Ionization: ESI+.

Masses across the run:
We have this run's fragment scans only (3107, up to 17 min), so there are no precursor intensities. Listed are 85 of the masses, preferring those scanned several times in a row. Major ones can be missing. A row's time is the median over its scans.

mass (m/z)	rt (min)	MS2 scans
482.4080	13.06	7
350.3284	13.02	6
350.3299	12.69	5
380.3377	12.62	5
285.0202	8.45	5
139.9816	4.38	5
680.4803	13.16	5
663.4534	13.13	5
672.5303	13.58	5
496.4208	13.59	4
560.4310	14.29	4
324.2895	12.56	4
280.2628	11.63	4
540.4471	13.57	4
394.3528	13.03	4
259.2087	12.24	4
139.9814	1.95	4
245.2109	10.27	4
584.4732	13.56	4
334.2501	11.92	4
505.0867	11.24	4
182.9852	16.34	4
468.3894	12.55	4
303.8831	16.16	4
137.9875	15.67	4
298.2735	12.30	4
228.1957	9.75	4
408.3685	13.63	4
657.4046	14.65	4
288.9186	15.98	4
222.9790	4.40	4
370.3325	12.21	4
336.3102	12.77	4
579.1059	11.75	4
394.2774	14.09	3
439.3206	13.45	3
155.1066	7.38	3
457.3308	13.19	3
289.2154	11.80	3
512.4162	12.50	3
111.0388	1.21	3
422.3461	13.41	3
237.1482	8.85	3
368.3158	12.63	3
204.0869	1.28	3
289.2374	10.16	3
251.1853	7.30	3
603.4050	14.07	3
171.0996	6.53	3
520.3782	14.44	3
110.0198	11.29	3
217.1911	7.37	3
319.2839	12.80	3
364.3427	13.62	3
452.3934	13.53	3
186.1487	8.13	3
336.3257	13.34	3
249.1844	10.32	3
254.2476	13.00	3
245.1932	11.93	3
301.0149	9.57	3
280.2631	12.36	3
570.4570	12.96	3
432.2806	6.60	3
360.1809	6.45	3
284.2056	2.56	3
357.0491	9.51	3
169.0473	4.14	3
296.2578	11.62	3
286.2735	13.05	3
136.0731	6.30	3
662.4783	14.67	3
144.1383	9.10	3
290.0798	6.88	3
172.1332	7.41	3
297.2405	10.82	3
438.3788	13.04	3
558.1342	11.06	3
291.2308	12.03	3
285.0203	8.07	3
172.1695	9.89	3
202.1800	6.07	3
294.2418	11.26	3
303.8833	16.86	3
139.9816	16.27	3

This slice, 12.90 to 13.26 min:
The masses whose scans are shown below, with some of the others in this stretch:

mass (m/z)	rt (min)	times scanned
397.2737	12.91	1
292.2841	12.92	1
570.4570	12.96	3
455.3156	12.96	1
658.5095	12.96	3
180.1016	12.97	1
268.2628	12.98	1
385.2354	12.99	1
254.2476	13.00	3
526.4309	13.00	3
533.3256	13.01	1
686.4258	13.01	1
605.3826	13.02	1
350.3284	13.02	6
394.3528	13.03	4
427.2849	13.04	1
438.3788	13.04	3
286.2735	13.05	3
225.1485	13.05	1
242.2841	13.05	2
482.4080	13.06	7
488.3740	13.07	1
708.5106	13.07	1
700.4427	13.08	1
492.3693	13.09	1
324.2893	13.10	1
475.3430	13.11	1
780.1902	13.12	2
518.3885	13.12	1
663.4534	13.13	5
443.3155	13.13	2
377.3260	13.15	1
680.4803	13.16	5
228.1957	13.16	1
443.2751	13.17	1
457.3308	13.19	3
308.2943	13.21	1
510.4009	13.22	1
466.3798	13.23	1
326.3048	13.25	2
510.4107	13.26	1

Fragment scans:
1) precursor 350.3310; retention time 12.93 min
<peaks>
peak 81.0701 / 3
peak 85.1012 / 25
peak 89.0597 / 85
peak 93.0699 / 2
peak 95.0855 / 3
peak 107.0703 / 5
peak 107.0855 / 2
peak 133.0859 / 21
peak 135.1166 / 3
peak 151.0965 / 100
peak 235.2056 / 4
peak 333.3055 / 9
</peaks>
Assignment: By mass alone: 89.0597 C4H9O2+, 85.1012 C6H13+.

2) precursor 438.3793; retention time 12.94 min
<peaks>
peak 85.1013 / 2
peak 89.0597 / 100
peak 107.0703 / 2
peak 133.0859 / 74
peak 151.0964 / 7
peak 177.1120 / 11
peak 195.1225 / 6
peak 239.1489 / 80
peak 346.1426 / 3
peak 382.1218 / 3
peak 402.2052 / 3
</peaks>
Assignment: C23H52NO6+; most likely C23H48O6 as [M+NH4]+. No structure assigned.
Chance of each structure for C23H48O6 [M+NH4]+:
2-[2-[2-[2-(2-tridecoxyethoxy)ethoxy]ethoxy]ethoxy]ethanol, CCCCCCCCCCCCCOCCOCCOCCOCCOCCO (0.20)
CCCCCCCCCCCC(C)OCCOCCOCCOCCOCCO (in silico) (0.11)
something else (0.69)
Peaks:
239.1489 C10H23O6+ (C13H29N lost)
195.1225 C8H19O5+
151.0964 C6H15O4+

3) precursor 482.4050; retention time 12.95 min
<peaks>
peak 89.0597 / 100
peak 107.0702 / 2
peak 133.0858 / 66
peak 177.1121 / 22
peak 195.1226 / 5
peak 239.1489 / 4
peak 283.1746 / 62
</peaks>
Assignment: C25H56NO7+; most likely C25H52O7 as [M+NH4]+. No structure assigned.
Chance of each structure for C25H52O7 [M+NH4]+:
CCCCCCCCCCCCCOCCOCCOCCOCCOCCOCCO (0.27)
CCCCCCCCCCCC(C)OCCOCCOCCOCCOCCOCCO (in silico) (0.08)
something else (0.65)
Peaks:
283.1746 C12H27O7+ (C13H29N lost)
195.1226 C8H19O5+

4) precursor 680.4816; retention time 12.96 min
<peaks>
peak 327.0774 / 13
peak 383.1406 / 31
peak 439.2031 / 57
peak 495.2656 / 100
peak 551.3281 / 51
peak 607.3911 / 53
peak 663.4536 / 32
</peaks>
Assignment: [M+NH4]+ of C42H63O4P, probably Tris(2,4-di-tert-butylphenyl)phosphate, CC(C)(C)c1ccc(OP(=O)(Oc2ccc(C(C)(C)C)cc2C(C)(C)C)Oc2ccc(C(C)(C)C)cc2C(C)(C)C)c(C(C)(C)C)c1.
Chance of each structure for C42H63O4P [M+NH4]+:
Tris(2,4-di-tert-butylphenyl)phosphate, CC(C)(C)c1ccc(OP(=O)(Oc2ccc(C(C)(C)C)cc2C(C)(C)C)Oc2ccc(C(C)(C)C)cc2C(C)(C)C)c(C(C)(C)C)c1 (0.84)
something else (0.16)
Peaks:
663.4536 C42H64O4P+ (NH3 lost)
607.3911 C38H56O4P+ (C4H11N lost)
551.3281 C34H48O4P+ (C8H19N lost)
495.2656 C30H40O4P+ (C12H27N lost)
439.2031 C26H32O4P+
383.1406 C22H24O4P+
327.0774 C18H16O4P+

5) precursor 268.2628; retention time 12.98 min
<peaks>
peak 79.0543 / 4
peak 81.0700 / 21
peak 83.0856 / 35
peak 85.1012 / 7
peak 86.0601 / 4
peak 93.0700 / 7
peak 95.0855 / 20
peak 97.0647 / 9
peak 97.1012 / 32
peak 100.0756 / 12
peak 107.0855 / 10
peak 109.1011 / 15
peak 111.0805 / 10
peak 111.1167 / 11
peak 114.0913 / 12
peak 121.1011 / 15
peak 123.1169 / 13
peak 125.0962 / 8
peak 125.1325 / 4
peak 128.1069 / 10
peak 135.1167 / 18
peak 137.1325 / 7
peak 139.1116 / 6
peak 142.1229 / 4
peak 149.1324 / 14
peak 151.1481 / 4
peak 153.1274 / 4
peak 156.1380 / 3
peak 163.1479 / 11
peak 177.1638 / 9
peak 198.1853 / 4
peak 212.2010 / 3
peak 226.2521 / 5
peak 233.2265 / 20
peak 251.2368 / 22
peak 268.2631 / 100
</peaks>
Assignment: Composition C17H34NO+; not identified further. Likely class: Fatty Acyls.
Peaks:
268.2631 precursor
251.2368 C17H31O+ (NH3 lost)
233.2265 C17H29+ (H2O + NH3 lost)
226.2521 C15H32N+ (C2H2O lost)
212.2010 C13H26NO+ (C4H8 lost)
198.1853 C12H24NO+ (C5H10 lost)
156.1380 C9H18NO+ (C8H16 lost)
153.1274 C10H17O+ (C7H17N lost)
151.1481 C11H19+ (C6H15NO lost)
142.1229 C8H16NO+ (C9H18 lost)
139.1116 C9H15O+ (C8H19N lost)
137.1325 C10H17+ (C7H17NO lost)
135.1167 C10H15+
128.1069 C7H14NO+ (C10H20 lost)
125.1325 C9H17+ (C8H17NO lost)
125.0962 C8H13O+ (C9H21N lost)
123.1169 C9H15+ (C8H19NO lost)
121.1011 C9H13+
114.0913 C6H12NO+ (C11H22 lost)
111.1167 C8H15+ (C9H19NO lost)
111.0805 C7H11O+ (C10H23N lost)
109.1011 C8H13+ (C9H21NO lost)
107.0855 C8H11+
100.0756 C5H10NO+ (C12H24 lost)
97.1012 C7H13+ (C10H21NO lost)
97.0647 C6H9O+ (C11H25N lost)
95.0855 C7H11+ (C10H23NO lost)
93.0700 C7H9+
86.0601 C4H8NO+ (C13H26 lost)
85.1012 C6H13+ (C11H21NO lost)
83.0856 C6H11+ (C11H23NO lost)
81.0700 C6H9+ (C11H25NO lost)
79.0543 C6H7+

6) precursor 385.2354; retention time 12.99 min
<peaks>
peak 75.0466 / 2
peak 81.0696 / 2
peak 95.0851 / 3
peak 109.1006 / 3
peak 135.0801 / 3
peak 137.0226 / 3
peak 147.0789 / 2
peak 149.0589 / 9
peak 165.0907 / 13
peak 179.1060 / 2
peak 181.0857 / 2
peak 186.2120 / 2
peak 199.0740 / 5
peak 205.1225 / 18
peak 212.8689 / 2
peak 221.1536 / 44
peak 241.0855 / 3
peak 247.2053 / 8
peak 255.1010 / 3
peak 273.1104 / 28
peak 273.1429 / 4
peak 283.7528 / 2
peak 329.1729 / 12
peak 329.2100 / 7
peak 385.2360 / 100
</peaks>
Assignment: Precursor loses C4H8 to 329.1729. By mass alone: 109.1006 C8H13+, 95.0851 C7H11+.

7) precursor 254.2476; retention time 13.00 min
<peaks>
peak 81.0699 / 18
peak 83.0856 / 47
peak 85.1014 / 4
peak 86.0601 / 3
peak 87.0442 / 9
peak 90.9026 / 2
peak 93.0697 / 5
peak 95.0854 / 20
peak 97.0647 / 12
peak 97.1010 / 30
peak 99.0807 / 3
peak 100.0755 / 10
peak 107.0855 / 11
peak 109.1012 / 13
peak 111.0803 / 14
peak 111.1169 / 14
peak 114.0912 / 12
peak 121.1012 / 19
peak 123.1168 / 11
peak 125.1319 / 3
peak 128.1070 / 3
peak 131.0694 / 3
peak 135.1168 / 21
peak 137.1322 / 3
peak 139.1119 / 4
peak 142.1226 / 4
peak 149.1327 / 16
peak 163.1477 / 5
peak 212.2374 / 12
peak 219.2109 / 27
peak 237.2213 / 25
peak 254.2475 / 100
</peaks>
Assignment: C16H32NO+; most likely C16H31NO as [M+H]+. No structure assigned. Likely class: Fatty Acyls.
Peaks:
254.2475 precursor
237.2213 C16H29O+ (NH3 lost)
219.2109 C16H27+ (H2O + NH3 lost)
212.2374 C14H30N+ (C2H2O lost)
142.1226 C8H16NO+ (C8H16 lost)
139.1119 C9H15O+ (C7H17N lost)
137.1322 C10H17+ (C6H15NO lost)
135.1168 C10H15+
128.1070 C7H14NO+ (C9H18 lost)
125.1319 C9H17+ (C7H15NO lost)
123.1168 C9H15+ (C7H17NO lost)
121.1012 C9H13+
114.0912 C6H12NO+ (C10H20 lost)
111.1169 C8H15+ (C8H17NO lost)
111.0803 C7H11O+ (C9H21N lost)
109.1012 C8H13+ (C8H19NO lost)
107.0855 C8H11+
100.0755 C5H10NO+ (C11H22 lost)
99.0807 C6H11O+ (C10H21N lost)
97.1010 C7H13+ (C9H19NO lost)
97.0647 C6H9O+ (C10H23N lost)
95.0854 C7H11+ (C9H21NO lost)
93.0697 C7H9+
86.0601 C4H8NO+ (C12H24 lost)
85.1014 C6H13+ (C10H19NO lost)
83.0856 C6H11+ (C10H21NO lost)
81.0699 C6H9+ (C10H23NO lost)

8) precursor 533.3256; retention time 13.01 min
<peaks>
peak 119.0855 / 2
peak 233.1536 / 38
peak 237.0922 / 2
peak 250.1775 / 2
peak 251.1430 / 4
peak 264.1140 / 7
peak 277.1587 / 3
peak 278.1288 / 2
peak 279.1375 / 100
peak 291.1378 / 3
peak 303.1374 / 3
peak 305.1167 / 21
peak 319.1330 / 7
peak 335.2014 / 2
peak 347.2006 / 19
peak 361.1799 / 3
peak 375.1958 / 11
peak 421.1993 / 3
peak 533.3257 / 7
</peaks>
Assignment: Formula candidates: C34H45O5+, score 0.74. If C34H45O5+: fragments: 375.1958 C25H27O3+, 347.2006 C24H27O2+, 319.1330 C21H19O3+, 305.1167 C20H17O3+, 279.1375 C19H19O2+, 251.1430 C18H19O+, 233.1536 C15H21O2+.

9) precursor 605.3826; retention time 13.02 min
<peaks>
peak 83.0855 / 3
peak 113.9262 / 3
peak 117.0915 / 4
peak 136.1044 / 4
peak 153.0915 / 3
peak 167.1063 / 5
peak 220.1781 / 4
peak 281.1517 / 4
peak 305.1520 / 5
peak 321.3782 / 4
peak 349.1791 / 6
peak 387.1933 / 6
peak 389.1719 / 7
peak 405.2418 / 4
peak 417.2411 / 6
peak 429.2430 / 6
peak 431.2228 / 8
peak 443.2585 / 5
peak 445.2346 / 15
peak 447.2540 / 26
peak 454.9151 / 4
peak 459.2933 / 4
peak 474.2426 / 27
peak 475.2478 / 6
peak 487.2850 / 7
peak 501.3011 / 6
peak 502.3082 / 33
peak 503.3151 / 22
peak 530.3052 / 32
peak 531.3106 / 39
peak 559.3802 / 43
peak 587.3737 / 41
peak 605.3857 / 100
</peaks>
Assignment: Tentative composition C38H53O6+.
Peaks:
605.3857 precursor
587.3737 C38H51O5+ (H2O lost)
559.3802 C37H51O4+ (CH2O2 lost)
531.3106 C34H43O5+ (C4H10O lost)
530.3052 C34H42O5+•
503.3151 C33H43O4+ (C5H10O2 lost)
502.3082 C33H42O4+•
501.3011 C33H41O4+ (C5H12O2 lost)
487.2850 C32H39O4+ (C6H14O2 lost)
474.2426 C30H34O5+•
447.2540 C29H35O4+ (C9H18O2 lost)
443.2585 C30H35O3+ (C8H18O3 lost)
431.2228 C28H31O4+ (C10H22O2 lost)
429.2430 C29H33O3+ (C9H20O3 lost)
417.2411 C28H33O3+ (C10H20O3 lost)
405.2418 C27H33O3+
387.1933 C26H27O3+
349.1791 C23H25O3+
305.1520 C21H21O2+
167.1063 C10H15O2+
153.0915 C9H13O2+
117.0915 C6H13O2+
83.0855 C6H11+

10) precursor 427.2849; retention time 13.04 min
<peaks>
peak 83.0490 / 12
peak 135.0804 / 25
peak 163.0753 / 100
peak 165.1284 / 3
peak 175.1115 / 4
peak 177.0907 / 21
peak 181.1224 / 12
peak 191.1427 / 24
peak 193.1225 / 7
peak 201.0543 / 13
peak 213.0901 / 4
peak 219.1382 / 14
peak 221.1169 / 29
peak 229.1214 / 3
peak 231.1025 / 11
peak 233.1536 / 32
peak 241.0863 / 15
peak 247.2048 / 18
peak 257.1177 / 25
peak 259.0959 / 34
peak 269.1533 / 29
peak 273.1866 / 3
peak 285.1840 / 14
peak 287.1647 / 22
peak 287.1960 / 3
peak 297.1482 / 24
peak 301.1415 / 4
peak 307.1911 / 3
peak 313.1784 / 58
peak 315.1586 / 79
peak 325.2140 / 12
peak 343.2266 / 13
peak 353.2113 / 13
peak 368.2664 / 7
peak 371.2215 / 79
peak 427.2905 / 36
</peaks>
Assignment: Tentative composition C27H39O4+.
Peaks:
371.2215 C23H31O4+ (C4H8 lost)
353.2113 C23H29O3+ (C4H10O lost)
343.2266 C22H31O3+ (C5H8O lost)
315.1586 C19H23O4+ (C8H16 lost)
313.1784 C20H25O3+ (C7H14O lost)
297.1482 C19H21O3+ (C8H18O lost)
287.1647 C18H23O3+ (C9H16O lost)
285.1840 C19H25O2+ (C8H14O2 lost)
269.1533 C18H21O2+ (C9H18O2 lost)
259.0959 C15H15O4+ (C12H24 lost)
257.1177 C16H17O3+ (C11H22O lost)
247.2048 C17H27O+ (C10H12O3 lost)
241.0863 C15H13O3+ (C12H26O lost)
233.1536 C15H21O2+ (C12H18O2 lost)
231.1025 C14H15O3+ (C13H24O lost)
221.1169 C13H17O3+
219.1382 C14H19O2+
201.0543 C12H9O3+
193.1225 C12H17O2+
191.1427 C13H19O+
181.1224 C11H17O2+
177.0907 C11H13O2+
175.1115 C12H15O+
163.0753 C10H11O2+
135.0804 C9H11O+
83.0490 C5H7O+

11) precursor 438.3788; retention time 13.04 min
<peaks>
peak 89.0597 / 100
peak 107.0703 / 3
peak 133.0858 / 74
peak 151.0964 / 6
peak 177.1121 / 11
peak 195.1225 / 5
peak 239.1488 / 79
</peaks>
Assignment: C23H52NO6+; most likely C23H48O6 as [M+NH4]+. No structure assigned. Likely class: Organooxygen compounds.
Chance of each structure for C23H48O6 [M+NH4]+:
2-[2-[2-[2-(2-tridecoxyethoxy)ethoxy]ethoxy]ethoxy]ethanol, CCCCCCCCCCCCCOCCOCCOCCOCCOCCO (0.20)
CCCCCCCCCCCC(C)OCCOCCOCCOCCOCCO (in silico) (0.11)
something else (0.69)
Peaks:
239.1488 C10H23O6+ (C13H29N lost)
195.1225 C8H19O5+
151.0964 C6H15O4+

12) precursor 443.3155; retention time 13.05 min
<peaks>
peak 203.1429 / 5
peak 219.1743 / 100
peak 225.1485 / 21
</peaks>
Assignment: C28H43O4+; most likely C28H42O4 as [M+H]+. No structure assigned. This scan alone may not settle the call.
Peaks:
225.1485 C13H21O3+
219.1743 C15H23O+
203.1429 C14H19O+

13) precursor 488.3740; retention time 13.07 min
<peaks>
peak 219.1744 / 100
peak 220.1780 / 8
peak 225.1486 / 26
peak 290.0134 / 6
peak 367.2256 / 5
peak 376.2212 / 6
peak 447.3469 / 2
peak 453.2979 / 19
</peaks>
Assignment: Formula candidates: C30H50NO4+, score 0.52. Top candidate: [M+H]+ of C30H49NO4. If C30H50NO4+: assigned ions: 225.1486 C13H21O3+, 219.1744 C15H23O+.

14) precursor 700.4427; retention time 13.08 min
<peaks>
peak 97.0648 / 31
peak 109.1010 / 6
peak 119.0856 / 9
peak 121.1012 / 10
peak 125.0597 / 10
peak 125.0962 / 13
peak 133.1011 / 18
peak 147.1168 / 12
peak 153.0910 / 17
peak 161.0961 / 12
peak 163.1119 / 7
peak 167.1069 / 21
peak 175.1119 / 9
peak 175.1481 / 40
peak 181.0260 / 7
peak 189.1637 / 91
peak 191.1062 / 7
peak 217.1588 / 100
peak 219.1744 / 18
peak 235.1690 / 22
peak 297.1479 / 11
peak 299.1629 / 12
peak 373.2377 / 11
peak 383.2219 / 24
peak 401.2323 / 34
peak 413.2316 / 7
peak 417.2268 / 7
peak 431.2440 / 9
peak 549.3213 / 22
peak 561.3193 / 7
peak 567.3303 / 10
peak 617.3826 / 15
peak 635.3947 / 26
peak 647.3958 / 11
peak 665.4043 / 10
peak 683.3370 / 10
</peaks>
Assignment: C40H62NO9+; most likely C40H58O9 as [M+NH4]+. No structure assigned.
Peaks:
665.4043 C40H57O8+ (H2O + NH3 lost)
647.3958 C40H55O7+ (2 H2O + NH3 lost)
635.3947 C39H55O7+
617.3826 C39H53O6+
567.3303 C34H47O7+ (C6H15NO2 lost)
431.2440 C25H35O6+
417.2268 C24H33O6+
413.2316 C25H33O5+
401.2323 C24H33O5+
383.2219 C24H31O4+
373.2377 C23H33O4+
299.1629 C19H23O3+
297.1479 C19H21O3+
235.1690 C15H23O2+
219.1744 C15H23O+
217.1588 C15H21O+
191.1062 C12H15O2+
189.1637 C14H21+
175.1481 C13H19+
175.1119 C12H15O+
167.1069 C10H15O2+
163.1119 C11H15O+
161.0961 C11H13O+
153.0910 C9H13O2+
147.1168 C11H15+
133.1011 C10H13+
125.0962 C8H13O+
125.0597 C7H9O2+
121.1012 C9H13+
119.0856 C9H11+
109.1010 C8H13+
97.0648 C6H9O+

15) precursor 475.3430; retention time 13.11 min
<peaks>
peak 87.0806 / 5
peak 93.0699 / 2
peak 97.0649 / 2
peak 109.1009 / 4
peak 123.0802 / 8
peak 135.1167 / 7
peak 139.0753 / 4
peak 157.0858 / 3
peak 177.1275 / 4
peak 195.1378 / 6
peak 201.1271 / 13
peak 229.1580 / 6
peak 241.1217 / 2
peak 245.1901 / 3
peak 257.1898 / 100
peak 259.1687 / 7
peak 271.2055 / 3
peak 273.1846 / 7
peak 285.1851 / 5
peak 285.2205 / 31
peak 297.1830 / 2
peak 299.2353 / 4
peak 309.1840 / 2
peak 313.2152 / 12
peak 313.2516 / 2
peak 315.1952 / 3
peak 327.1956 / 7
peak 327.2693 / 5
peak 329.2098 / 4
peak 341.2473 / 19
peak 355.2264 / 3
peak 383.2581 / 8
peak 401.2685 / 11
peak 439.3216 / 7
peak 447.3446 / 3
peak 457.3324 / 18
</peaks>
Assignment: Tentative composition C29H47O5+. Another ion of the same compound would help confirm this.
Peaks:
457.3324 C29H45O4+ (H2O lost)
439.3216 C29H43O3+ (2 H2O lost)
401.2685 C25H37O4+ (C4H10O lost)
341.2473 C23H33O2+ (C6H14O3 lost)
327.2693 C23H35O+ (C6H12O4 lost)
313.2152 C21H29O2+ (C8H18O3 lost)
299.2353 C21H31O+ (C8H16O4 lost)
285.2205 C20H29O+ (C9H18O4 lost)
285.1851 C19H25O2+ (C10H22O3 lost)
273.1846 C18H25O2+
259.1687 C17H23O2+
257.1898 C18H25O+
229.1580 C16H21O+
201.1271 C14H17O+
195.1378 C12H19O2+
135.1167 C10H15+
123.0802 C8H11O+
87.0806 C5H11O+

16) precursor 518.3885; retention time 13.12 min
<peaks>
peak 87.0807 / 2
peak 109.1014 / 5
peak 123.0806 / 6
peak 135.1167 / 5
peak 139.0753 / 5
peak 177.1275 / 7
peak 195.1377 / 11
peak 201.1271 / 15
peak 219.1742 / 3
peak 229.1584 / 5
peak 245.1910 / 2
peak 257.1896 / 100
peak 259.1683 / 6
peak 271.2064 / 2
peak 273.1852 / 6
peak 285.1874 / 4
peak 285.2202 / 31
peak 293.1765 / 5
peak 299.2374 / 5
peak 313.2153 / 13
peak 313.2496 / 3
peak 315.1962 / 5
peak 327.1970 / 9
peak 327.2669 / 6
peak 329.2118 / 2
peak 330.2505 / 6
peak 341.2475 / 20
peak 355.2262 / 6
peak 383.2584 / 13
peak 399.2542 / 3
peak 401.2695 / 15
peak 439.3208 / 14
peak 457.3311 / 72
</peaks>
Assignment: By mass alone: 135.1167 C10H15+, 123.0806 C8H11O+, 109.1014 C8H13+.

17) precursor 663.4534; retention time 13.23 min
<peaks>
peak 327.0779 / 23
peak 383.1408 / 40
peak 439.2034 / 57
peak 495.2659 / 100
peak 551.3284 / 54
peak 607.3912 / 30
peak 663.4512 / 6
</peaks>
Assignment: This mass peaks at the same time as that of scan 4, and together they fit one molecule, C42H63O4P, as [M+NH4]+ there and [M+H]+ here. [M+H]+, C42H63O4P, CC(C)(C)c1ccc(OP(=O)(Oc2ccc(C(C)(C)C)cc2C(C)(C)C)Oc2ccc(C(C)(C)C)cc2C(C)(C)C)c(C(C)(C)C)c1, Tris(2,4-di-tert-butylphenyl)phosphate [level 2].
Peaks:
663.4512 precursor
607.3912 C38H56O4P+ (C4H8 lost)
551.3284 C34H48O4P+ (C8H16 lost)
495.2659 C30H40O4P+ (C12H24 lost)
439.2034 C26H32O4P+
383.1408 C22H24O4P+

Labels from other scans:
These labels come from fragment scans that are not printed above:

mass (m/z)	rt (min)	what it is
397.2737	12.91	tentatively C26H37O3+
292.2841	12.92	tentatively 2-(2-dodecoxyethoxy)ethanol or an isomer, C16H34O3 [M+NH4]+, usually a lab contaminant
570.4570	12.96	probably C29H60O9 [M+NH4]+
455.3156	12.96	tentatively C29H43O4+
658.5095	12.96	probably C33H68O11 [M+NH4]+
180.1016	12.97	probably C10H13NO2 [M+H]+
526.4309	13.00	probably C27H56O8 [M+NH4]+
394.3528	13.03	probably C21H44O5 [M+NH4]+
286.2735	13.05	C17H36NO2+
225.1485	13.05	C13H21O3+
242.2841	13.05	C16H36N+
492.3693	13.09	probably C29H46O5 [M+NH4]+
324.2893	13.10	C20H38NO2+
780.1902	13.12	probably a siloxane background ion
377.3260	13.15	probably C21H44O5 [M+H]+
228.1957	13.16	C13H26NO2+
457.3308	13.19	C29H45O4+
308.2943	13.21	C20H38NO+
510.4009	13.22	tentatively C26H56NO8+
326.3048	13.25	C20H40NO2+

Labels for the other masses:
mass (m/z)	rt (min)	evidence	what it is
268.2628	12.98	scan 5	C17H34NO+
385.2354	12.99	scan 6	no label
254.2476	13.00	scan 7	probably C16H31NO [M+H]+
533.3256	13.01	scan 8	no label
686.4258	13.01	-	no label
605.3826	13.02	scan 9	tentatively C38H53O6+
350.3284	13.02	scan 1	no label
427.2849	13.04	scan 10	tentatively C27H39O4+
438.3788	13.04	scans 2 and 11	probably C23H48O6 [M+NH4]+
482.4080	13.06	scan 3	probably C25H52O7 [M+NH4]+
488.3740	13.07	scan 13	no label
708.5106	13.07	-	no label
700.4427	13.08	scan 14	probably C40H58O9 [M+NH4]+
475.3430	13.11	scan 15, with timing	probably [M+H]+ of the molecule that gives 492.3693 (C29H46O5)
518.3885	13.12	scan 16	no label
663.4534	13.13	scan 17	putatively Tris(2,4-di-tert-butylphenyl)phosphate, C42H63O4P [M+H]+, usually a lab contaminant
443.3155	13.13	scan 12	probably C28H42O4 [M+H]+
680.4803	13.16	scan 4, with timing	probably [M+NH4]+ of the molecule that gives 663.4534 (putatively Tris(2,4-di-tert-butylphenyl)phosphate), usually a lab contaminant
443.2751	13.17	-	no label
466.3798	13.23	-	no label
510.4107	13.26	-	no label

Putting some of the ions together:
- At 13.09 min, 2 masses probably come from one molecule, C29H46O5: 492.3693 [M+NH4]+ and 475.3430 [M+H]+.
- At 13.13 min, 2 masses probably come from one molecule, putatively Tris(2,4-di-tert-butylphenyl)phosphate (C42H63O4P), usually a lab contaminant: 663.4534 [M+H]+ and 680.4803 [M+NH4]+.